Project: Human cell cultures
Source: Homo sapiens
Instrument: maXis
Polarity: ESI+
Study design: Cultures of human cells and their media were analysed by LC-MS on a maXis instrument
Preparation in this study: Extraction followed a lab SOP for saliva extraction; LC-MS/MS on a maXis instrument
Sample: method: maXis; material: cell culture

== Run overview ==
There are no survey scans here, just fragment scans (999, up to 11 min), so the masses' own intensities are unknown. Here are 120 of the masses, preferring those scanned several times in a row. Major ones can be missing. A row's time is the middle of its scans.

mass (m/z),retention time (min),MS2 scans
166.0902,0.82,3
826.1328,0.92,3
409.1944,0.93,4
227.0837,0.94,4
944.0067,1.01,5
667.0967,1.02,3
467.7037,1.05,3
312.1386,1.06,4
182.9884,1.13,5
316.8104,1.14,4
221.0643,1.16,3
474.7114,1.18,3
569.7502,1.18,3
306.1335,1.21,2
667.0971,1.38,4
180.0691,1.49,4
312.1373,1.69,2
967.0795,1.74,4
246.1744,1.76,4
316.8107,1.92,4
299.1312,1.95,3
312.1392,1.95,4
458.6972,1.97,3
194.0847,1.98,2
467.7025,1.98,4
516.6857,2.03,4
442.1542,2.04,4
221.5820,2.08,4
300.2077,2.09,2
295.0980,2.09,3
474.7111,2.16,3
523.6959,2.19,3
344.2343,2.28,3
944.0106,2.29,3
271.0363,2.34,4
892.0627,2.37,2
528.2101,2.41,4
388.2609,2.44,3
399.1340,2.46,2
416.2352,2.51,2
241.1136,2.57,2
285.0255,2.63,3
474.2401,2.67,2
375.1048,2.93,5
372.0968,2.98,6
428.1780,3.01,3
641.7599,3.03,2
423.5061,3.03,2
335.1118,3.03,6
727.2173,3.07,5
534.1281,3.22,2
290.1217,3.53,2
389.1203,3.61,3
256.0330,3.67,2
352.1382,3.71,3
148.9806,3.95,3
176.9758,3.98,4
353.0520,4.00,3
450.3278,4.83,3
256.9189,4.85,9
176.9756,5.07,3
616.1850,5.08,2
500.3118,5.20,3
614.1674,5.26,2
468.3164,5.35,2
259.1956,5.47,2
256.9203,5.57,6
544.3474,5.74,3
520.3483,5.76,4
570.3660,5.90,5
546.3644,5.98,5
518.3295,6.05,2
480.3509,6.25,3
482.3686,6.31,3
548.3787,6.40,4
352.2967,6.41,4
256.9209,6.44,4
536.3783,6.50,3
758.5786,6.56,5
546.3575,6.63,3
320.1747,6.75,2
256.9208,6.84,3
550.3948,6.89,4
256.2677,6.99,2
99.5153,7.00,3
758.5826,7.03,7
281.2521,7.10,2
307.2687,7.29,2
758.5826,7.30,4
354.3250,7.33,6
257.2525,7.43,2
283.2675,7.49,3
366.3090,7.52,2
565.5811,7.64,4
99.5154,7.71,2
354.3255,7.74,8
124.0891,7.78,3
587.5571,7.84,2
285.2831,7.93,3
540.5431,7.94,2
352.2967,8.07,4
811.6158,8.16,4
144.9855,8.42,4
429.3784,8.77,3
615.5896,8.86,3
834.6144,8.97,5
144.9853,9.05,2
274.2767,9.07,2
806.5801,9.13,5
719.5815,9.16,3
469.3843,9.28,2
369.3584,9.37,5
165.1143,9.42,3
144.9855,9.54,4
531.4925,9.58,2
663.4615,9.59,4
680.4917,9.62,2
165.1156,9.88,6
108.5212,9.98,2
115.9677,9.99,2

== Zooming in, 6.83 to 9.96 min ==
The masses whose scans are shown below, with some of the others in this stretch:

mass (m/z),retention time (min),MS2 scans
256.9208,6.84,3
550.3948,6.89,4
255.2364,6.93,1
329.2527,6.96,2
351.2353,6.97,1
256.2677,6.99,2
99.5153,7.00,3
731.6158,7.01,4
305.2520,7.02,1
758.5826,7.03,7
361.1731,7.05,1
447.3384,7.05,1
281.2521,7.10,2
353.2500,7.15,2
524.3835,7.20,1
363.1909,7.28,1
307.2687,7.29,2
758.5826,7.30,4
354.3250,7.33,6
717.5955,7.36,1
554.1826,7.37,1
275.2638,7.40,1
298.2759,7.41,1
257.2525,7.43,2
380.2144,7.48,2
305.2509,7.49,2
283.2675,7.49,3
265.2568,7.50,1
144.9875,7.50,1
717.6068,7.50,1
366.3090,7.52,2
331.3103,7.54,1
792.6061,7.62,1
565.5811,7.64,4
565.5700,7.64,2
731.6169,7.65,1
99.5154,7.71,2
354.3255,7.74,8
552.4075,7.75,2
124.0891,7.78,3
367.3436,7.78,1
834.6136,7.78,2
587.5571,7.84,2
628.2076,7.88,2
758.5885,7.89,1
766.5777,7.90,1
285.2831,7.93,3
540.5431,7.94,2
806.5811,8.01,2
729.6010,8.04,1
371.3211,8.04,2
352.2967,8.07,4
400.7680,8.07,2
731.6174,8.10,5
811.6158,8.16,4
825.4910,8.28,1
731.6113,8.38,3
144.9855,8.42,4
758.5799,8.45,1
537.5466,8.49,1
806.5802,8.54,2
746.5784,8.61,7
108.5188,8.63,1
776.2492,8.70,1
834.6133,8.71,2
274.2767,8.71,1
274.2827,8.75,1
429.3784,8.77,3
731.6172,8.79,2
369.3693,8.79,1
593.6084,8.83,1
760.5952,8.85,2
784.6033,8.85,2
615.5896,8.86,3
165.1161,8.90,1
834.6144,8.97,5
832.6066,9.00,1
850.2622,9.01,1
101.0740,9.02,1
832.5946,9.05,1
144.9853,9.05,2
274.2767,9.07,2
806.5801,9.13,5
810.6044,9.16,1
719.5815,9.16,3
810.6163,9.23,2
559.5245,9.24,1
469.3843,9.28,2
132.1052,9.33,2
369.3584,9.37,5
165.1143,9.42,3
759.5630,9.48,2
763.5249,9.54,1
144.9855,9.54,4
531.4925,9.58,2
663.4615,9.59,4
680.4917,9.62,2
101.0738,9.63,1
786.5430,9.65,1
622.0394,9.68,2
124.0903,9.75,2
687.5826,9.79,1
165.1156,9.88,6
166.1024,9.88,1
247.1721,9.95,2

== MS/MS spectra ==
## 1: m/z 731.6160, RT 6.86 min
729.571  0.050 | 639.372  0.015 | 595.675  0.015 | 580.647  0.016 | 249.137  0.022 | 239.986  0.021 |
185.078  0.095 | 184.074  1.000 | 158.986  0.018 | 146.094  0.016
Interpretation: Ion formula C41H84N2O6P+; adduct and structure open.
Peaks:
  184.074 C5H15NO4P+

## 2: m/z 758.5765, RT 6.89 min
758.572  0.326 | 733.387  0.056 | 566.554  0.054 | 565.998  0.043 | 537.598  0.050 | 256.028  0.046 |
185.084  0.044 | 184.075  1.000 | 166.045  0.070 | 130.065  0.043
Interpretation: Lipid: PC 34:2 (C42H80NO8P, [M+H]+).
Peaks:
  130.065 C9H8N+
  537.598 C37H77O+
  566.554 C36H72NO3+
  758.572 precursor

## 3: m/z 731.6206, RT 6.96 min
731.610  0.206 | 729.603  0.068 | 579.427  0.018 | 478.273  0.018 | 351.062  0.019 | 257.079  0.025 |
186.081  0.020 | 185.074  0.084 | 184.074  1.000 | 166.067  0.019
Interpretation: Ion formula C41H84N2O6P+; adduct and structure open.
Peaks:
  184.074 C5H15NO4P+
  731.610 precursor

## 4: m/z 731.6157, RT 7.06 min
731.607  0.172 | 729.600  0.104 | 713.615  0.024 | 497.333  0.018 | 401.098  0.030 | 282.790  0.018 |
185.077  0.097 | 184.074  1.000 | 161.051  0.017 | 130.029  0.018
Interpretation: sphingomyelin; SM 36:1;O2; C41H83N2O6P; [M+H]+. Only the total of carbons and double bonds is known.
Peaks:
  184.074 C5H15NO4P+

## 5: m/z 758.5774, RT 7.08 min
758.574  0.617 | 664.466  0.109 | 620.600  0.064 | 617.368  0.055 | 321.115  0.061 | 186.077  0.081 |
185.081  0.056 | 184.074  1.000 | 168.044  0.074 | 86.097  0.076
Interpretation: Fragments are those of a phosphatidylcholine. Mass fits PC 34:2, C42H80NO8P, as [M+H]+. Only the total of carbons and double bonds is known.
Peaks:
  86.097 C5H12N+
  184.074 C5H15NO4P+
  185.081 C9H13O4+
  186.077 C8H12NO4+
  620.600 C40H78NO3+
  758.574 precursor

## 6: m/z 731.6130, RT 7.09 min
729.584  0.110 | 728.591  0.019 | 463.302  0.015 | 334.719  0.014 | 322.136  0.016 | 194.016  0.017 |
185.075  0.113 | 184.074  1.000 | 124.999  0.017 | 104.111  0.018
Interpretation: SM 36:1;O2, C41H83N2O6P, [M+H]+; sphingomyelin by its class-specific fragments. Sum composition; the individual chains are not resolved.
Peaks:
  184.074 C5H15NO4P+

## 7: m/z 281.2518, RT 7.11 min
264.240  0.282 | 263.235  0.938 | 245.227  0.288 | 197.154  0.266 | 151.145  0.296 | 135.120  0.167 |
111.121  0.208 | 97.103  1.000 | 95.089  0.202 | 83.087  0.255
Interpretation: Ion formula C18H33O2+; adduct and structure open.
Peaks:
  83.087 C6H11+
  97.103 C7H13+
  197.154 C12H21O2+ (loss of C6H12)
  245.227 C18H29+ (loss of 2 H2O)
  263.235 C18H31O+ (loss of H2O)

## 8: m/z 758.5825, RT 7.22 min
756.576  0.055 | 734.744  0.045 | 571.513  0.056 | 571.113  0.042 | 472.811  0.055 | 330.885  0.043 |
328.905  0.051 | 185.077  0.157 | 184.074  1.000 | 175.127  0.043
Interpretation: Likely the lipid PC 34:2 (C42H80NO8P, [M+H]+). A better scan would help confirm this.
Peaks:
  184.074 C5H15NO4P+
  571.513 C38H67O3+

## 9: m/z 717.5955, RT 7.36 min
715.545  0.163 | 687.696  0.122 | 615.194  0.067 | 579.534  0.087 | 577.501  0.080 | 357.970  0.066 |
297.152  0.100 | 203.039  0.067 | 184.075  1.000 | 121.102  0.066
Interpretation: Fragments are those of a sphingomyelin. Mass fits SM 35:1;O2, C40H81N2O6P, as [M+H]+. Only the total of carbons and double bonds is known.
Peaks:
  121.102 C9H13+
  577.501 C33H70O5P+

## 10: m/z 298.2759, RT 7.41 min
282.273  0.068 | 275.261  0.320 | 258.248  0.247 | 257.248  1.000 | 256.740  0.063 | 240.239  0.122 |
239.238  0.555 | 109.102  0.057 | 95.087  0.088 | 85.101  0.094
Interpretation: Ion formula C18H36NO2+; adduct and structure open.
Peaks:
  85.101 C6H13+
  95.087 C7H11+
  109.102 C8H13+
  239.238 C16H31O+ (loss of C2H5NO)
  257.248 C16H33O2+ (loss of C2H3N)

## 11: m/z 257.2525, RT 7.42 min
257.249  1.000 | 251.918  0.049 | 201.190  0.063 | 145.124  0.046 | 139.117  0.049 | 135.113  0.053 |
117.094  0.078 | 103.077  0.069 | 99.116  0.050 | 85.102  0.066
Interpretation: Best ion formula, uncertain: C16H33O2+. A better scan would help confirm this.

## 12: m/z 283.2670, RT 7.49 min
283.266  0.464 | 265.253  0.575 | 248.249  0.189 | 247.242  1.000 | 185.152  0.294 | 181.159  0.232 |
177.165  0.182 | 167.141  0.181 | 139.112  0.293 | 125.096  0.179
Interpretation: Ion formula C18H35O2+; adduct and structure open.
Peaks:
  125.096 C8H13O+
  139.112 C9H15O+
  181.159 C12H21O+
  247.242 C18H31+ (loss of 2 H2O)
  265.253 C18H33O+ (loss of H2O)
  283.266 precursor

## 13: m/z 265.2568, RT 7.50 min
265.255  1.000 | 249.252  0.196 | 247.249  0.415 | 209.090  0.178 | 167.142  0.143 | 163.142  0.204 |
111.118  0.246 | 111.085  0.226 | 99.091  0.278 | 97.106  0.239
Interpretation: By mass alone: 111.118 C8H15+.

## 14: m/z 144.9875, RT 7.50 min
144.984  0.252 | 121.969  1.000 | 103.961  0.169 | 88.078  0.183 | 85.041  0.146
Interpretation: Reads as inorganic or metal-containing ion.

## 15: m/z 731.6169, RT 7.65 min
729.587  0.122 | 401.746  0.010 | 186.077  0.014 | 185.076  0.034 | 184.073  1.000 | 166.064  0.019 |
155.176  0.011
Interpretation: Ion formula C41H84N2O6P+; adduct and structure open.
Peaks:
  184.073 C5H15NO4P+

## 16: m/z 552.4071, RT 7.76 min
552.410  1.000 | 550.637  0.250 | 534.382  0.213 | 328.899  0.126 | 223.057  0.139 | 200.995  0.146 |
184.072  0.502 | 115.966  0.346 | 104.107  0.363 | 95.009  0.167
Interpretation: lysophosphatidylcholine; LPC 20:0; C28H58NO7P; [M+H]+. Branching and the place of the chain on the backbone are not determined.
Peaks:
  104.107 C5H14NO+
  184.072 C5H15NO4P+
  552.410 precursor

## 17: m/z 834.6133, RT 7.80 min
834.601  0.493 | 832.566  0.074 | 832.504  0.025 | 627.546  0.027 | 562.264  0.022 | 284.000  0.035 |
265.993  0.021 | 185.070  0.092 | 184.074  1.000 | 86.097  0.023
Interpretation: Likely formula C48H84NO8P ([M+H]+, ion C48H85NO8P+). A better scan would help confirm this.

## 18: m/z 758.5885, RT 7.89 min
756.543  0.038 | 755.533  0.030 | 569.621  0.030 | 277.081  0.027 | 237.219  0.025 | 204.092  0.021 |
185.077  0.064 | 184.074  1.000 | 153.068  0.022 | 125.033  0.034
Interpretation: A weak lead: SM 36:4;O3, C41H77N2O7P, [M+NH4]+.

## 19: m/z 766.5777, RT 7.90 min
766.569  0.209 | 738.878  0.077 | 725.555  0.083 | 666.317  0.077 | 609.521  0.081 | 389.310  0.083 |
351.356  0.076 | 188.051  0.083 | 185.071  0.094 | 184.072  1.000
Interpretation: Level 3: PC O-36:5 | C44H80NO7P | [M+H]+. Sum composition; the individual chains are not resolved.
Peaks:
  725.555 C42H78O7P+ (loss of C2H3N)

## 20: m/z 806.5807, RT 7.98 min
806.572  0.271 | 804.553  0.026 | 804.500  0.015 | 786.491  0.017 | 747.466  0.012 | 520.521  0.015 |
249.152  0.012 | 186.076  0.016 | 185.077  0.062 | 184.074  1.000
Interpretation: Likely formula C46H80NO8P ([M+H]+, ion C46H81NO8P+).
Peaks:
  184.074 C5H15NO4P+
  806.572 precursor

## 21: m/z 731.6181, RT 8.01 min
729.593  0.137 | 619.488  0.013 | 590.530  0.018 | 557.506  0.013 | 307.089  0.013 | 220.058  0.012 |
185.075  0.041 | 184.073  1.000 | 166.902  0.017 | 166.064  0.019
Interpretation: Ion formula C41H84N2O6P+; adduct and structure open.
Peaks:
  184.073 C5H15NO4P+

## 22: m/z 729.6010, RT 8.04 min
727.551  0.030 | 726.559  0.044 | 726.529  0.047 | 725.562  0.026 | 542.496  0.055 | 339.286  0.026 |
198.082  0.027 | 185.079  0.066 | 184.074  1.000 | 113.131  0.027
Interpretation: Likely the lipid SM 36:2;O2 (C41H81N2O6P, [M+H]+).
Peaks:
  184.074 C5H15NO4P+

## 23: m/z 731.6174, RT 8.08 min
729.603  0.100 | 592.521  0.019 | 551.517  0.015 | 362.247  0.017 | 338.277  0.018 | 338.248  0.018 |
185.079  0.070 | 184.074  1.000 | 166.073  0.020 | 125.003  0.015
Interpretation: Ion formula C41H84N2O6P+; adduct and structure open. Class: Sphingolipids.

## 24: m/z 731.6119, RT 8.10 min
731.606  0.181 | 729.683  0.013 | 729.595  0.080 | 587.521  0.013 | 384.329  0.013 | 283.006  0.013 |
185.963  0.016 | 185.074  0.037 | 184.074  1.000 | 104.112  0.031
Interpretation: Level 3: SM 36:1;O2 | C41H83N2O6P | [M+H]+. Sum composition; the individual chains are not resolved.
Peaks:
  184.074 C5H15NO4P+
  731.606 precursor

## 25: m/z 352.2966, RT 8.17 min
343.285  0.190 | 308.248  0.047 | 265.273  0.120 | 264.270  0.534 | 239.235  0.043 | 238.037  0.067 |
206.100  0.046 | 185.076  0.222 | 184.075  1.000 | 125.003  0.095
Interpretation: Tentative formulas, best first: C20H38N3O2+, score 0.09.

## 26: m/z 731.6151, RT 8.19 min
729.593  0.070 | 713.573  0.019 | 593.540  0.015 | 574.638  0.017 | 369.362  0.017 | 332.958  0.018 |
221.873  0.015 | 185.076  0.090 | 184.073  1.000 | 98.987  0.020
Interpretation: Lipid: SM 36:1;O2 (C41H83N2O6P, [M+H]+). Sum composition; the individual chains are not resolved.
Peaks:
  184.073 C5H15NO4P+

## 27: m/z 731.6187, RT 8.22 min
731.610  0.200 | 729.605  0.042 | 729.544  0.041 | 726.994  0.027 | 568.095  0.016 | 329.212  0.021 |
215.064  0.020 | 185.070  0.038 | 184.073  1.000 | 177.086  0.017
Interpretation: Ion formula C41H84N2O6P+; adduct and structure open.
Peaks:
  184.073 C5H15NO4P+

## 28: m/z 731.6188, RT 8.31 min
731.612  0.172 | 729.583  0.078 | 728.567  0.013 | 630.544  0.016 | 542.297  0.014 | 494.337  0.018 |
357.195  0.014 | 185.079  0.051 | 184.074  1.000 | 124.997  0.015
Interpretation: Ion formula C41H84N2O6P+; adduct and structure open. Class: Sphingolipids.
Peaks:
  184.074 C5H15NO4P+
  731.612 precursor

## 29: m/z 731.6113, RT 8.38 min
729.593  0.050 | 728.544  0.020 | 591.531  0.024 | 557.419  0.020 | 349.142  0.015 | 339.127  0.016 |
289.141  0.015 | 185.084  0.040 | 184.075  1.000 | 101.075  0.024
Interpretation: [M+H]+ of SM 36:1;O2, C41H83N2O6P (rule-based lipid annotation). Only the total of carbons and double bonds is known.

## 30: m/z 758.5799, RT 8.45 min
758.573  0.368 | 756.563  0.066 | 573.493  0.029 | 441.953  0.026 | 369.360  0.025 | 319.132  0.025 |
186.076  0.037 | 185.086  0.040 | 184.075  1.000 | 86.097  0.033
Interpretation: Likely formula C42H80NO8P ([M+H]+, ion C42H81NO8P+). Class: Glycerophospholipids.

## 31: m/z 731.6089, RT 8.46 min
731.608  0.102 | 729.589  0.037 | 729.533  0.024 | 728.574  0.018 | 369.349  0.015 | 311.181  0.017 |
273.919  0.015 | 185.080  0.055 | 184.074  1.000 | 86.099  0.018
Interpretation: Level 3: SM 36:1;O2 | C41H83N2O6P | [M+H]+.

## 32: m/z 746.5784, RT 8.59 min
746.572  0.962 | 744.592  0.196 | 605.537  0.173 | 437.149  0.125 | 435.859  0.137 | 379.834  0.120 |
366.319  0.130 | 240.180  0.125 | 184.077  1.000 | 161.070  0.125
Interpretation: Likely formula C41H80NO8P ([M+H]+, ion C41H81NO8P+).

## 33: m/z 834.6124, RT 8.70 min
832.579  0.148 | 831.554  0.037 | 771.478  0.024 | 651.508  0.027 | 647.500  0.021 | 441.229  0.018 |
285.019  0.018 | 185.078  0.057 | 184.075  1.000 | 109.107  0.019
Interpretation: Lipid PC 40:6 (C48H84NO8P, [M+H]+); chains and positions are not fixed.

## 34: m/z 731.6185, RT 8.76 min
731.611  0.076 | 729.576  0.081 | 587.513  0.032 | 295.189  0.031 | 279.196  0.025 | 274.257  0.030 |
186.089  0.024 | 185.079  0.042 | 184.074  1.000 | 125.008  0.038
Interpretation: Best ion formula, uncertain: C41H84N2O6P+.
Peaks:
  184.074 C5H15NO4P+
  731.611 precursor

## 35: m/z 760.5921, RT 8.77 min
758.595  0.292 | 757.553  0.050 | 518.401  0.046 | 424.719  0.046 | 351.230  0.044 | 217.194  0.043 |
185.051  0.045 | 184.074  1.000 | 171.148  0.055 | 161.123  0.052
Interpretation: Level 3: PC 34:1 | C42H82NO8P | [M+H]+.
Peaks:
  184.074 C5H15NO4P+
  217.194 C16H25+
  518.401 C28H57NO5P+

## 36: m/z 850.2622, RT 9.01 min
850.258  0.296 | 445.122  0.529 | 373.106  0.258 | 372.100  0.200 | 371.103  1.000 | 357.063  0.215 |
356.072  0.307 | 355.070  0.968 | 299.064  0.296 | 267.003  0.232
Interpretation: Reads as siloxane background ion.

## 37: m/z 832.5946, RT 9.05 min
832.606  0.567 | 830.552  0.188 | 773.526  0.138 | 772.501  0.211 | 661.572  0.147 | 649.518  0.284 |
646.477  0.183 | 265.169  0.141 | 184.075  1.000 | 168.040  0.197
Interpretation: A weak lead: PC 40:7, C48H82NO8P, [M+H]+.

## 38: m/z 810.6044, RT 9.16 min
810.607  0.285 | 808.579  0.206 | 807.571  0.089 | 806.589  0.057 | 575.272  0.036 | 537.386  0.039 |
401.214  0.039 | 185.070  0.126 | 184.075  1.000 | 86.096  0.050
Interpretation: Level 3: PC 38:4 | C46H84NO8P | [M+H]+. Only the total of carbons and double bonds is known.
Peaks:
  86.096 C5H12N+
  810.607 precursor

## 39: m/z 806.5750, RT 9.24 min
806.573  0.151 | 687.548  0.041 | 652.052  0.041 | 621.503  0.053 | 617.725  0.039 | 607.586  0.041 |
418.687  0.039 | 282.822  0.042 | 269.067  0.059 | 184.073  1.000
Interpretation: Level 3: PC 38:6 | C46H80NO8P | [M+H]+. Only the total of carbons and double bonds is known.
Peaks:
  184.073 C5H15NO4P+
  607.586 C43H75O+
  687.548 C43H76O4P+
  806.573 precursor

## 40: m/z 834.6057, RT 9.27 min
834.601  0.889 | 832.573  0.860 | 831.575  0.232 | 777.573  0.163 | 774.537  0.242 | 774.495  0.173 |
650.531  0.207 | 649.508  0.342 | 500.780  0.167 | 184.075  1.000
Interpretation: Level 3: PC 40:6 | C48H84NO8P | [M+H]+. Sum composition; the individual chains are not resolved.

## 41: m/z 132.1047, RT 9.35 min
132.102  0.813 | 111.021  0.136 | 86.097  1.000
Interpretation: Likely formula C6H13NO2 ([M+H]+, ion C6H14NO2+). Class: Carboxylic acids and derivatives.
Structure candidates for C6H13NO2 [M+H]+, most likely first:
  Leucine, CC(C)CC(N)C(=O)O 0.28
  Isoleucine, CCC(C)C(N)C(=O)O 0.09
  none of these 0.63
Peaks:
  86.097 C5H12N+ (loss of CH2O2)
  132.102 precursor

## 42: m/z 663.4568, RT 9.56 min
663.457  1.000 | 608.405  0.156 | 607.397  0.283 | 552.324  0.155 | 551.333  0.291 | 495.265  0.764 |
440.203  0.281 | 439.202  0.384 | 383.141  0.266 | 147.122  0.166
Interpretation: Ion formula C42H64O4P+; adduct and structure open.
Peaks:
  383.141 C22H24O4P+
  439.202 C26H32O4P+
  495.265 C30H40O4P+
  551.333 C34H48O4P+
  607.397 C38H56O4P+ (loss of C4H8)
  663.457 precursor

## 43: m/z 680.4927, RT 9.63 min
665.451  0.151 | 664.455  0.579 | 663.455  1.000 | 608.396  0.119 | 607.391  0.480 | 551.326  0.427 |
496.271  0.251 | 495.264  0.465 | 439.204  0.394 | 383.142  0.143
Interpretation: Ion formula C42H67NO4P+; adduct and structure open.
Peaks:
  383.142 C22H24O4P+
  439.204 C26H32O4P+
  495.264 C30H40O4P+
  551.326 C34H48O4P+
  607.391 C38H56O4P+ (loss of C4H11N)
  663.455 C42H64O4P+ (loss of NH3)
  664.455 C41H63NO4P+ (loss of CH4)

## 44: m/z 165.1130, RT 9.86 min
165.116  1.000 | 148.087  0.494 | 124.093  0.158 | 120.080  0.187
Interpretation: Best ion formula, uncertain: C8H13N4+. A better scan would help confirm this.
Structure candidates for C8H12N4 [M+H]+, most likely first:
  N'-(2,6-dimethylpyrimidin-4-yl)ethanimidamide, CC(N)=Nc1cc(C)nc(C)n1 0.05
  CC1=NC(C)=NC(C)=NC(C)=N1 (in silico) 0.05
  N'-(4,6-dimethylpyrimidin-2-yl)ethanimidamide, CC(N)=Nc1nc(C)cc(C)n1 0.05
  none of these 0.85
Peaks:
  148.087 C8H10N3+ (loss of NH3)
  165.116 precursor

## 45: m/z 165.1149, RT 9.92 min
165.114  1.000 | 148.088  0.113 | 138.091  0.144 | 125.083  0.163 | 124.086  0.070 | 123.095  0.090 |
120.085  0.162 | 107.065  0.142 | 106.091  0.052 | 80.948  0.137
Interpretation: Ion formula C8H13N4+; adduct and structure open. A better scan would help confirm this.

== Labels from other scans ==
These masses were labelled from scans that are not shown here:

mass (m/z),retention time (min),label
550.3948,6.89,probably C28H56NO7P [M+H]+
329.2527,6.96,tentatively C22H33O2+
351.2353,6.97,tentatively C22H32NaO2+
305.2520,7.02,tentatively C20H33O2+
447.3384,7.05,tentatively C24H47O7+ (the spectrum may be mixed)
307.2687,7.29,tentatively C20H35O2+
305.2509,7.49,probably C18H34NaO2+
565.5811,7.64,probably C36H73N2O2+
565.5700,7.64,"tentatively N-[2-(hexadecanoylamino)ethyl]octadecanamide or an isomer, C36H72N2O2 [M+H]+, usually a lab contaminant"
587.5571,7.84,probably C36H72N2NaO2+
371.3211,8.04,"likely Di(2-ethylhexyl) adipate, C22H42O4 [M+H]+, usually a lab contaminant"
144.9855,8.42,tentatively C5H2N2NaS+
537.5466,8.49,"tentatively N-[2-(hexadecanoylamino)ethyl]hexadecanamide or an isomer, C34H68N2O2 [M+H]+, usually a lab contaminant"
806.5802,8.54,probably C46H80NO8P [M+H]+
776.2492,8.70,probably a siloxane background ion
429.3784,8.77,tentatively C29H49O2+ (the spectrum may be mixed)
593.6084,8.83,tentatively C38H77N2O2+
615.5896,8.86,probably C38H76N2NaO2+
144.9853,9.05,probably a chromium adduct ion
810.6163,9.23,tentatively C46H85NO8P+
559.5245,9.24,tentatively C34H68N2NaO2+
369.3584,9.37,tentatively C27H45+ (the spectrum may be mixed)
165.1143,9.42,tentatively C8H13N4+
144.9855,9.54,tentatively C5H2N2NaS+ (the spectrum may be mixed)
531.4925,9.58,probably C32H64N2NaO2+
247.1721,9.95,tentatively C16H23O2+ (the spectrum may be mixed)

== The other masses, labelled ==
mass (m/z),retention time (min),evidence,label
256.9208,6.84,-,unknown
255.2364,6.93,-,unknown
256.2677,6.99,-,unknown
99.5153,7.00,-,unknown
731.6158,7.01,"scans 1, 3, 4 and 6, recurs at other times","SM 36:1;O2, C41H83N2O6P [M+H]+ (perhaps background, or a peak's tail)"
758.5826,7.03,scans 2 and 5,"PC 34:2, C42H80NO8P [M+H]+"
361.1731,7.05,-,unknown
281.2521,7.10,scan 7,C18H33O2+
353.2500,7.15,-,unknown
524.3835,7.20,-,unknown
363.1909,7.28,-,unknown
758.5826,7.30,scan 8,"likely PC 34:2, C42H80NO8P [M+H]+"
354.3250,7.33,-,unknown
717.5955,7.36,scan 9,"SM 35:1;O2, C40H81N2O6P [M+H]+"
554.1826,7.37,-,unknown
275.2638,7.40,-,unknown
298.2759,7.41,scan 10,C18H36NO2+
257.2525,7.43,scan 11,tentatively C16H33O2+
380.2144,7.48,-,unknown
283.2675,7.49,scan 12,C18H35O2+
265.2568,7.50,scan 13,unknown
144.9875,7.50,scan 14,probably an inorganic or metal-containing ion
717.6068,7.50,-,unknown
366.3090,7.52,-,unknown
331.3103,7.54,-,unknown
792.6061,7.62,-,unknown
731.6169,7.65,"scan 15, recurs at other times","C41H84N2O6P+ (perhaps background, or a peak's tail)"
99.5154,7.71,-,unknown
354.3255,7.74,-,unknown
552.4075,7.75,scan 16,"LPC 20:0, C28H58NO7P [M+H]+"
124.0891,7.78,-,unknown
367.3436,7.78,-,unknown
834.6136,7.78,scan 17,probably C48H84NO8P [M+H]+
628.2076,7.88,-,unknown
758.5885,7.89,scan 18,"tentatively SM 36:4;O3, C41H77N2O7P [M+NH4]+"
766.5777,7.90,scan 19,"PC O-36:5, C44H80NO7P [M+H]+"
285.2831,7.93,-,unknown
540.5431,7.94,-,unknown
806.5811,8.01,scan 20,probably C46H80NO8P [M+H]+
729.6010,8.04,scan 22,"likely SM 36:2;O2, C41H81N2O6P [M+H]+"
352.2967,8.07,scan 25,unknown
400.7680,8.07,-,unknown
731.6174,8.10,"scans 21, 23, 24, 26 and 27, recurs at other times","SM 36:1;O2, C41H83N2O6P [M+H]+ (perhaps background, or a peak's tail)"
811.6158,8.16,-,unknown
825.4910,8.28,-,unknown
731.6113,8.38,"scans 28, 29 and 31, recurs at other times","SM 36:1;O2, C41H83N2O6P [M+H]+ (perhaps background, or a peak's tail)"
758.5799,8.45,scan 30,probably C42H80NO8P [M+H]+
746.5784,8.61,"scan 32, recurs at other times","probably C41H80NO8P [M+H]+ (perhaps background, or a peak's tail)"
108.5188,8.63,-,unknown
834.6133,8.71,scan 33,"PC 40:6, C48H84NO8P [M+H]+"
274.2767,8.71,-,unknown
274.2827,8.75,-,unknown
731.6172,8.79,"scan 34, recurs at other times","tentatively C41H84N2O6P+ (perhaps background, or a peak's tail)"
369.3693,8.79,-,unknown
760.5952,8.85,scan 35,"PC 34:1, C42H82NO8P [M+H]+"
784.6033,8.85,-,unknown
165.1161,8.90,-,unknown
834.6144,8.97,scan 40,"PC 40:6, C48H84NO8P [M+H]+"
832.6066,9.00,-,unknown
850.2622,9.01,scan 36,probably a siloxane background ion
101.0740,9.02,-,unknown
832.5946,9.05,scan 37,"tentatively PC 40:7, C48H82NO8P [M+H]+"
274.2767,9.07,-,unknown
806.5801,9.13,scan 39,"PC 38:6, C46H80NO8P [M+H]+"
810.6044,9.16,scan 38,"PC 38:4, C46H84NO8P [M+H]+"
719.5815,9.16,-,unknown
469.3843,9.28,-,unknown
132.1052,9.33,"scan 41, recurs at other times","probably C6H13NO2 [M+H]+ (perhaps background, or a peak's tail)"
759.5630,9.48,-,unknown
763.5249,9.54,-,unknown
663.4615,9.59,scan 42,C42H64O4P+
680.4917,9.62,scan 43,C42H67NO4P+
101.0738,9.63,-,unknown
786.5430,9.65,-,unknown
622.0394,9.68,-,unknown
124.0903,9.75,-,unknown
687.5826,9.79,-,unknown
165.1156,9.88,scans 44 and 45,tentatively C8H13N4+
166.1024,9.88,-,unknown